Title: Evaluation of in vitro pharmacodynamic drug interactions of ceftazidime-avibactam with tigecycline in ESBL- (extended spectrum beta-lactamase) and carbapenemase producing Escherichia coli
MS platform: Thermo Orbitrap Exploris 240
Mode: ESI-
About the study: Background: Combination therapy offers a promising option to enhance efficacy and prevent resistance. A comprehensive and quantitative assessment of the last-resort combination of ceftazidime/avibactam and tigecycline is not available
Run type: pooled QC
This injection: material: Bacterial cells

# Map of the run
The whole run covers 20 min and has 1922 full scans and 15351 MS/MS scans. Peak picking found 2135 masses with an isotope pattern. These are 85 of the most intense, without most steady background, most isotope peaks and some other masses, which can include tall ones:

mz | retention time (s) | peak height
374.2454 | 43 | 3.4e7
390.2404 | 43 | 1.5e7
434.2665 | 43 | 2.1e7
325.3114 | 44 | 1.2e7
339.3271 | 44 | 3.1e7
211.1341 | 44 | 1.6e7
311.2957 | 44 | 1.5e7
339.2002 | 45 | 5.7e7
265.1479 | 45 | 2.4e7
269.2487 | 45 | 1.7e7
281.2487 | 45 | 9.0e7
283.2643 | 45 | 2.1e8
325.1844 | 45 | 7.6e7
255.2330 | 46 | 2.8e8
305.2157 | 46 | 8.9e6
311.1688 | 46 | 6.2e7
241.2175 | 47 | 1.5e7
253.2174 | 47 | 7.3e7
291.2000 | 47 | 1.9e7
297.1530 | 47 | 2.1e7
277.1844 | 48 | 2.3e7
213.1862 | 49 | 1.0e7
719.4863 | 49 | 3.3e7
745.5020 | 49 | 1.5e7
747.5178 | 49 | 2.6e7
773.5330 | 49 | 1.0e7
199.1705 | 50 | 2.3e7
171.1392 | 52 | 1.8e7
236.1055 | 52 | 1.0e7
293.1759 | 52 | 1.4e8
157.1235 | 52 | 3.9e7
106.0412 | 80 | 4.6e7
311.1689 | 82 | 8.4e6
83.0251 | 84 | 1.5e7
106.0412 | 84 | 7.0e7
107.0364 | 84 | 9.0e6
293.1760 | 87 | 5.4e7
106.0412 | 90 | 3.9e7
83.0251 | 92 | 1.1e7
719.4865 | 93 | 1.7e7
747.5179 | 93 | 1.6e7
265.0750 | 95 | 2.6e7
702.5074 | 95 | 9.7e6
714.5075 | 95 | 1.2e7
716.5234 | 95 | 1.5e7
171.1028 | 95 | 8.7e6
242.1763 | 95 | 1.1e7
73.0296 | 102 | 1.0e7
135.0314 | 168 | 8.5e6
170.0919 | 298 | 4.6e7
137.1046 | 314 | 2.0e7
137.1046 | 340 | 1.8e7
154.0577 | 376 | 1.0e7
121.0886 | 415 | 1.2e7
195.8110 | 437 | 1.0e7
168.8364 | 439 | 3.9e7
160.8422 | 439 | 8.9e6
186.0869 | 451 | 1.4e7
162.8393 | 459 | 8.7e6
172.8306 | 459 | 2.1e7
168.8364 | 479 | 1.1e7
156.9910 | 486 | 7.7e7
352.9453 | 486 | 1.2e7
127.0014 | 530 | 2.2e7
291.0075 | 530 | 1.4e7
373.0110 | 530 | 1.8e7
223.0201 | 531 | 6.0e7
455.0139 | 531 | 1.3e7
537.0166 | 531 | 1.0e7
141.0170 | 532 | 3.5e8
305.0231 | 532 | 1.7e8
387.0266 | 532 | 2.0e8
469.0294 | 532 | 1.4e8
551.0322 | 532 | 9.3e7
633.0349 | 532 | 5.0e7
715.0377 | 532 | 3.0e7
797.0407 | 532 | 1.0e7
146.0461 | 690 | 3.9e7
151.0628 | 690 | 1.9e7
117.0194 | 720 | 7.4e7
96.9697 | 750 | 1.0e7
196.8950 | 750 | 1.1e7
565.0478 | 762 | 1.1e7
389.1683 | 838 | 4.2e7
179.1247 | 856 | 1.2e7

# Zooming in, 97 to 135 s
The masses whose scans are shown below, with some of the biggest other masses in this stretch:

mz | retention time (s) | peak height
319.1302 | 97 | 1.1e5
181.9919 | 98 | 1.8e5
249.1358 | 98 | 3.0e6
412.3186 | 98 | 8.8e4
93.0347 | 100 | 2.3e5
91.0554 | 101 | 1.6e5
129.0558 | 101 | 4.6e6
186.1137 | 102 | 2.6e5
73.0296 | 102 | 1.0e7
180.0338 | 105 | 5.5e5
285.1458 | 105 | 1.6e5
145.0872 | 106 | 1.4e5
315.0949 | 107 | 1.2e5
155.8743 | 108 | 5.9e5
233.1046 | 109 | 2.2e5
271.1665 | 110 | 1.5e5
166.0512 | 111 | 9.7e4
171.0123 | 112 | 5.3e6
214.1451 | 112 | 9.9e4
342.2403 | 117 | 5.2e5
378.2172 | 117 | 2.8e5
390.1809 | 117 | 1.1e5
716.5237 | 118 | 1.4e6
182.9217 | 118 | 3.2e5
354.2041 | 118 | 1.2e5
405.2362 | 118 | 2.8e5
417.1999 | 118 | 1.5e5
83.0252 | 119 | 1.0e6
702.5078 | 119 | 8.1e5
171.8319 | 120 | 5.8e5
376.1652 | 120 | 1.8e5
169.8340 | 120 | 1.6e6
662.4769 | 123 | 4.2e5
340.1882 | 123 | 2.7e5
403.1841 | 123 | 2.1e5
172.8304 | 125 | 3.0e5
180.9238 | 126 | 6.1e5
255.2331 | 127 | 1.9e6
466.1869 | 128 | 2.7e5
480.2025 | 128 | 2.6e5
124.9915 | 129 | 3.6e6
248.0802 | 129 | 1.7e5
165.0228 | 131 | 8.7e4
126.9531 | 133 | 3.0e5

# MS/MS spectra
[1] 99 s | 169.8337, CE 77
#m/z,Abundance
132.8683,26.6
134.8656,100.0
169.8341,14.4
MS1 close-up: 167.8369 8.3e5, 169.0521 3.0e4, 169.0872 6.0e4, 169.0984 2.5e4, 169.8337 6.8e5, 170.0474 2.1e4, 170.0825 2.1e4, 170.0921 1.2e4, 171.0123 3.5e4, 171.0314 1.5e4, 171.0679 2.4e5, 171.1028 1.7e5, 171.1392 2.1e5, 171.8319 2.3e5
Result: Reads as inorganic or metal-containing ion. A better scan would help confirm this.

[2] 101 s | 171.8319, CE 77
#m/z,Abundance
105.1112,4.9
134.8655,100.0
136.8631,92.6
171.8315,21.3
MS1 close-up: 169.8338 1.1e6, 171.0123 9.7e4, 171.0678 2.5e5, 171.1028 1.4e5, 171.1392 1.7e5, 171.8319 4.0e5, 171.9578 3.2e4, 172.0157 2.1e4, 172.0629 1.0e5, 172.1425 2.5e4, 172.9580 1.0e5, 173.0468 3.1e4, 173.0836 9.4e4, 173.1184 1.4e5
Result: Reads as inorganic or metal-containing ion. A better scan would help confirm this.

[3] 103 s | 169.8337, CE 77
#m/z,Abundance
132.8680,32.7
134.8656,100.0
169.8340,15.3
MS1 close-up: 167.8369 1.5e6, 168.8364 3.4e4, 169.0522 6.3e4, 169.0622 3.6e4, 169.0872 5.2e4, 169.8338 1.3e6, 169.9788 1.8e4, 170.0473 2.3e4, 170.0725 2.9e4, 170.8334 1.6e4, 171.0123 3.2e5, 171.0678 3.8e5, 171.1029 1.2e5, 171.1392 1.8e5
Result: Reads as inorganic or metal-containing ion. A better scan would help confirm this.

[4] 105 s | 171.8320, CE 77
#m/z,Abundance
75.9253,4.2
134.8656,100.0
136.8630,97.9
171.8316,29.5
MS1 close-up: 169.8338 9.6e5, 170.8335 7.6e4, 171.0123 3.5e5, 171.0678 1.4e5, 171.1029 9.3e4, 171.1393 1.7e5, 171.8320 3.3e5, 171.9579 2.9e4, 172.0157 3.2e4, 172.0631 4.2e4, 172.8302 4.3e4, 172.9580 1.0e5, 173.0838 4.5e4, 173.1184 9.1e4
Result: Reads as inorganic or metal-containing ion. A better scan would help confirm this.

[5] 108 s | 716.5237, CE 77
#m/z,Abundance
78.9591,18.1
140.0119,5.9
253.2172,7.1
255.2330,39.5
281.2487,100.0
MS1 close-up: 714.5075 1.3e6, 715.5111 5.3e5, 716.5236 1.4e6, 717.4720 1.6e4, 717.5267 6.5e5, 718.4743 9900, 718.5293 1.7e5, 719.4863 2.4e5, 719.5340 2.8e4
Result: [M-H]- of PE 16:0_18:1, C39H76NO8P (rule-based lipid annotation). Chain lengths come from the fragments; sn-positions and double-bond positions are open.
Peak formulas, by exact mass:
  m/z 78.9591 O3P-
  m/z 140.0119 C2H7NO4P-
  m/z 253.2172 C16H29O2-
  m/z 255.2330 C16H31O2-
  m/z 281.2487 C18H33O2-

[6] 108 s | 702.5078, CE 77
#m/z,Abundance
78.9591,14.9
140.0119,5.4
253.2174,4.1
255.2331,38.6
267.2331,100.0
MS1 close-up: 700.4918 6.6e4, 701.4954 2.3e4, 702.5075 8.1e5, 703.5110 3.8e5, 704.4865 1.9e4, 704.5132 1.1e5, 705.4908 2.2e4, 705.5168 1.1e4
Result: PE 16:0_17:1, C38H74NO8P, [M-H]-; phosphatidylethanolamine by its class-specific fragments.
Peak formulas, by exact mass:
  m/z 78.9591 O3P-
  m/z 140.0119 C2H7NO4P-
  m/z 253.2174 C16H29O2-
  m/z 255.2331 C16H31O2-
  m/z 267.2331 C17H31O2-

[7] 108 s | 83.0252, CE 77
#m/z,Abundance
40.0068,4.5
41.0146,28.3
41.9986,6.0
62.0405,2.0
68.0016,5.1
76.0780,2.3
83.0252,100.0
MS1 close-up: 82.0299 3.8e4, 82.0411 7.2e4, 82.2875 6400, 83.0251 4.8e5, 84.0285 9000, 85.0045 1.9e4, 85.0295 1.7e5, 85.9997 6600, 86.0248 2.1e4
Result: Ion C3H3N2O-, likely [M-H]- of C3H4N2O; structure open.
Peak formulas, by exact mass:
  m/z 41.9986 CNO- (C2H3N lost)
  m/z 68.0016 C2N2O-•
  m/z 83.0252 precursor
Candidates for C3H4N2O [M-H]-, with the chance of each:
  0.43 N-cyanoacetamide, CC(=O)NC#N
  0.57 other

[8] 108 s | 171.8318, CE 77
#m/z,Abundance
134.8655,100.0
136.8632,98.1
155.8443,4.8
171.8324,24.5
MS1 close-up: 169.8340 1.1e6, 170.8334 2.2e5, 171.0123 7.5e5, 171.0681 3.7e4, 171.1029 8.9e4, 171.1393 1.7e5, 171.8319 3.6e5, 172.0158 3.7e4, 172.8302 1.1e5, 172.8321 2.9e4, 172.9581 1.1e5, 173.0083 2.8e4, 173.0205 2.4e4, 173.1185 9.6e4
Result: Reads as inorganic or metal-containing ion. A better scan would help confirm this.

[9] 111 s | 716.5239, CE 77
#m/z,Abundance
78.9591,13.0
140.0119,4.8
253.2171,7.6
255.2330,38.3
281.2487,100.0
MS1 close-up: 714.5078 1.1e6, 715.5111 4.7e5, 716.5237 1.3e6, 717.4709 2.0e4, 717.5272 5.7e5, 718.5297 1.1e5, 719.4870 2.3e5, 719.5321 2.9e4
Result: The fragments point to phosphatidylethanolamine: PE 16:0_18:1, C39H76NO8P, [M-H]-.
Peak formulas, by exact mass:
  m/z 78.9591 O3P-
  m/z 140.0119 C2H7NO4P-
  m/z 253.2171 C16H29O2-
  m/z 255.2330 C16H31O2-
  m/z 281.2487 C18H33O2-

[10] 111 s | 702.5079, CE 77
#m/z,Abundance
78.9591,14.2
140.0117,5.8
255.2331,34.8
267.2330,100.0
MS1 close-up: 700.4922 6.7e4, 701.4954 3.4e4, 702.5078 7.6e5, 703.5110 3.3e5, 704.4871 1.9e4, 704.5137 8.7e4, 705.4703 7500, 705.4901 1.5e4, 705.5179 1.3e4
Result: Lipid: PE 16:0_17:1 (C38H74NO8P, [M-H]-).
Peak formulas, by exact mass:
  m/z 78.9591 O3P-
  m/z 140.0117 C2H7NO4P-
  m/z 255.2331 C16H31O2-
  m/z 267.2330 C17H31O2-

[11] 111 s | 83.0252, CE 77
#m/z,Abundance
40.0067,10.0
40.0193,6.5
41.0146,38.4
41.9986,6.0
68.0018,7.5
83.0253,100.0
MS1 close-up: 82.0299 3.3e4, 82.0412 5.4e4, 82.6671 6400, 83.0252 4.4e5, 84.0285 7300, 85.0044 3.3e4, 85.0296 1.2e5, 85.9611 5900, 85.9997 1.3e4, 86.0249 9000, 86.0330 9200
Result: Composition C3H3N2O-; not identified further.
Peak formulas, by exact mass:
  m/z 40.0193 C2H2N- (HNCO lost)
  m/z 41.9986 CNO- (C2H3N lost)
  m/z 68.0018 C2N2O-•
  m/z 83.0253 precursor

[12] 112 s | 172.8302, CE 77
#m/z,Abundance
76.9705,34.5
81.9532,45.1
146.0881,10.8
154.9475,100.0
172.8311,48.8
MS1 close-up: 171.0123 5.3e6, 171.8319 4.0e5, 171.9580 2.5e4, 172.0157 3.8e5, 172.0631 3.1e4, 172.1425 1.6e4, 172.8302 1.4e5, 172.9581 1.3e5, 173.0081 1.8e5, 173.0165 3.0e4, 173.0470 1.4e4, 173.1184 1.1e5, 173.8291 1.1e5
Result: Reads as inorganic or metal-containing ion. The spectrum may be mixed.

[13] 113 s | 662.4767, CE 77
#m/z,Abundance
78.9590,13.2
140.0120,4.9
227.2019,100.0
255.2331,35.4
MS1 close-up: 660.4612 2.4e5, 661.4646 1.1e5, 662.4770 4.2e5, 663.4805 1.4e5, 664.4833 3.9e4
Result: phosphatidylethanolamine; PE 14:0_16:0; C35H70NO8P; [M-H]-.
Peak formulas, by exact mass:
  m/z 78.9590 O3P-
  m/z 140.0120 C2H7NO4P-
  m/z 227.2019 C14H27O2-
  m/z 255.2331 C16H31O2-

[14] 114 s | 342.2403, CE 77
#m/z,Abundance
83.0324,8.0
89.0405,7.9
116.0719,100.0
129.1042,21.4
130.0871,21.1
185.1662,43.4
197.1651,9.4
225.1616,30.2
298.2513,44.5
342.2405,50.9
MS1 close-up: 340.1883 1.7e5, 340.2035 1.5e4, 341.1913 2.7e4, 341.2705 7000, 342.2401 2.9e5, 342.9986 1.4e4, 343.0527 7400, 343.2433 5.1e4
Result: Ion C17H32N3O4-, likely [M-H]- of C17H33N3O4; structure open.
Peak formulas, by exact mass:
  m/z 89.0405 C7H5-
  m/z 116.0719 C5H10NO2-
  m/z 129.1042 C6H13N2O-
  m/z 130.0871 C6H12NO2-
  m/z 185.1662 C10H21N2O-
  m/z 225.1616 C12H21N2O2-
  m/z 298.2513 C16H32N3O2- (CO2 lost)
  m/z 342.2405 precursor

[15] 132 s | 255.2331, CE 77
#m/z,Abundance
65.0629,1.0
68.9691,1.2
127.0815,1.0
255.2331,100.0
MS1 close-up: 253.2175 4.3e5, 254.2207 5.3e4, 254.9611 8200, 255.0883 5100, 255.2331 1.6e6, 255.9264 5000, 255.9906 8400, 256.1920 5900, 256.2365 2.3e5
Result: Tentative composition C16H31O2-. May be an in-source fragment.

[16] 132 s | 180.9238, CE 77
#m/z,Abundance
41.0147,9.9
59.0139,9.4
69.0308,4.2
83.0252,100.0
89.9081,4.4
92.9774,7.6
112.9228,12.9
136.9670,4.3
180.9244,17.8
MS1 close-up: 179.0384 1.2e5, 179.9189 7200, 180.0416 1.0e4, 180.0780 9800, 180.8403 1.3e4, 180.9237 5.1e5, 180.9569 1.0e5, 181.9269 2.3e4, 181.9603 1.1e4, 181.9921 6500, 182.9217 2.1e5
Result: Unassigned.

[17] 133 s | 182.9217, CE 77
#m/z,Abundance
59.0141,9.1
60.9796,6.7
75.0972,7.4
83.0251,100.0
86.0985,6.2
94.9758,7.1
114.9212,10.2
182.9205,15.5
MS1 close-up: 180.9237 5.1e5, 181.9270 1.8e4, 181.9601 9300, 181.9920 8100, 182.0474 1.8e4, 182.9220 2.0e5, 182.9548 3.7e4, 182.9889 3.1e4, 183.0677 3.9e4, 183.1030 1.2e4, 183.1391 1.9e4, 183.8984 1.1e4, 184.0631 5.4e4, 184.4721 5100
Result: Not annotated.

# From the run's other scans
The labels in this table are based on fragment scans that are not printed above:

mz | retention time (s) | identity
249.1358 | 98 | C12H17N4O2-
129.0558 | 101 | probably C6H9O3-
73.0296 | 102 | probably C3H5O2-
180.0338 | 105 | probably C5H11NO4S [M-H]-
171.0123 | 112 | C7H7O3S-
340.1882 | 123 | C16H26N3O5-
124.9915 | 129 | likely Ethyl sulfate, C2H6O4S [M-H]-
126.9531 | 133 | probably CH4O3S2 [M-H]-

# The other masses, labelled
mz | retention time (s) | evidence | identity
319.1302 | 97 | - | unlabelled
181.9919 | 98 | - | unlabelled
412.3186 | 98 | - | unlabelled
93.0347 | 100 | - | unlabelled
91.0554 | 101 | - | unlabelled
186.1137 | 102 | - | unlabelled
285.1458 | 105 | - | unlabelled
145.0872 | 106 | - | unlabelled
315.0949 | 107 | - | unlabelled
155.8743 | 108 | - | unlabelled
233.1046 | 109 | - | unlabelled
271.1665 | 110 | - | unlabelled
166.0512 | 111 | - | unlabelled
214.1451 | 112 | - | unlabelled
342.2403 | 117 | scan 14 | probably C17H33N3O4 [M-H]-
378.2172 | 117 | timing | probably [M+Cl]- of the molecule that gives 342.2403 (C17H33N3O4)
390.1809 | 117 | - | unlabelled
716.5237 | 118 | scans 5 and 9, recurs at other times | PE 16:0_18:1, C39H76NO8P [M-H]- (perhaps background, or a peak's tail)
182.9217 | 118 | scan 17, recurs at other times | unlabelled (perhaps background, or a peak's tail)
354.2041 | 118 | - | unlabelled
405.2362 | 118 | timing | probably [M+NO3]- of the molecule that gives 342.2403 (C17H33N3O4)
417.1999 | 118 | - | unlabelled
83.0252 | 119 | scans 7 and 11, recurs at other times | probably C3H4N2O [M-H]- (perhaps background, or a peak's tail)
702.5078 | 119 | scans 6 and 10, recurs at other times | PE 16:0_17:1, C38H74NO8P [M-H]- (perhaps background, or a peak's tail)
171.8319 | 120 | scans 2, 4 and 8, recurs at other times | probably an inorganic or metal-containing ion (perhaps background, or a peak's tail)
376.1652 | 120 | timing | probably [M+Cl]- of the molecule that gives 340.1882 (C16H27N3O5)
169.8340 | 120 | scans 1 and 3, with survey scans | probably an isotope peak of 167.8369
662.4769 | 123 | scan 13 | PE 14:0_16:0, C35H70NO8P [M-H]-
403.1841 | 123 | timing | probably [M+NO3]- of the molecule that gives 340.1882 (C16H27N3O5)
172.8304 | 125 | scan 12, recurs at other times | probably an inorganic or metal-containing ion (perhaps background, or a peak's tail)
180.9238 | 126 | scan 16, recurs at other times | unlabelled (perhaps background, or a peak's tail)
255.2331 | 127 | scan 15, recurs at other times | tentatively C16H31O2- (perhaps background, or a peak's tail)
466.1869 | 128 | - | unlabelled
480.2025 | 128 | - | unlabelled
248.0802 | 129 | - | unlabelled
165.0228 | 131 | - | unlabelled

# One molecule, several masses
- At 117 s, 3 masses probably come from one molecule, C17H33N3O4: 342.2403 [M-H]-, 378.2172 [M+Cl]- and 405.2362 [M+NO3]-.
- At 123 s, 3 masses probably come from one molecule, C16H27N3O5: 340.1882 [M-H]-, 376.1652 [M+Cl]- and 403.1841 [M+NO3]-.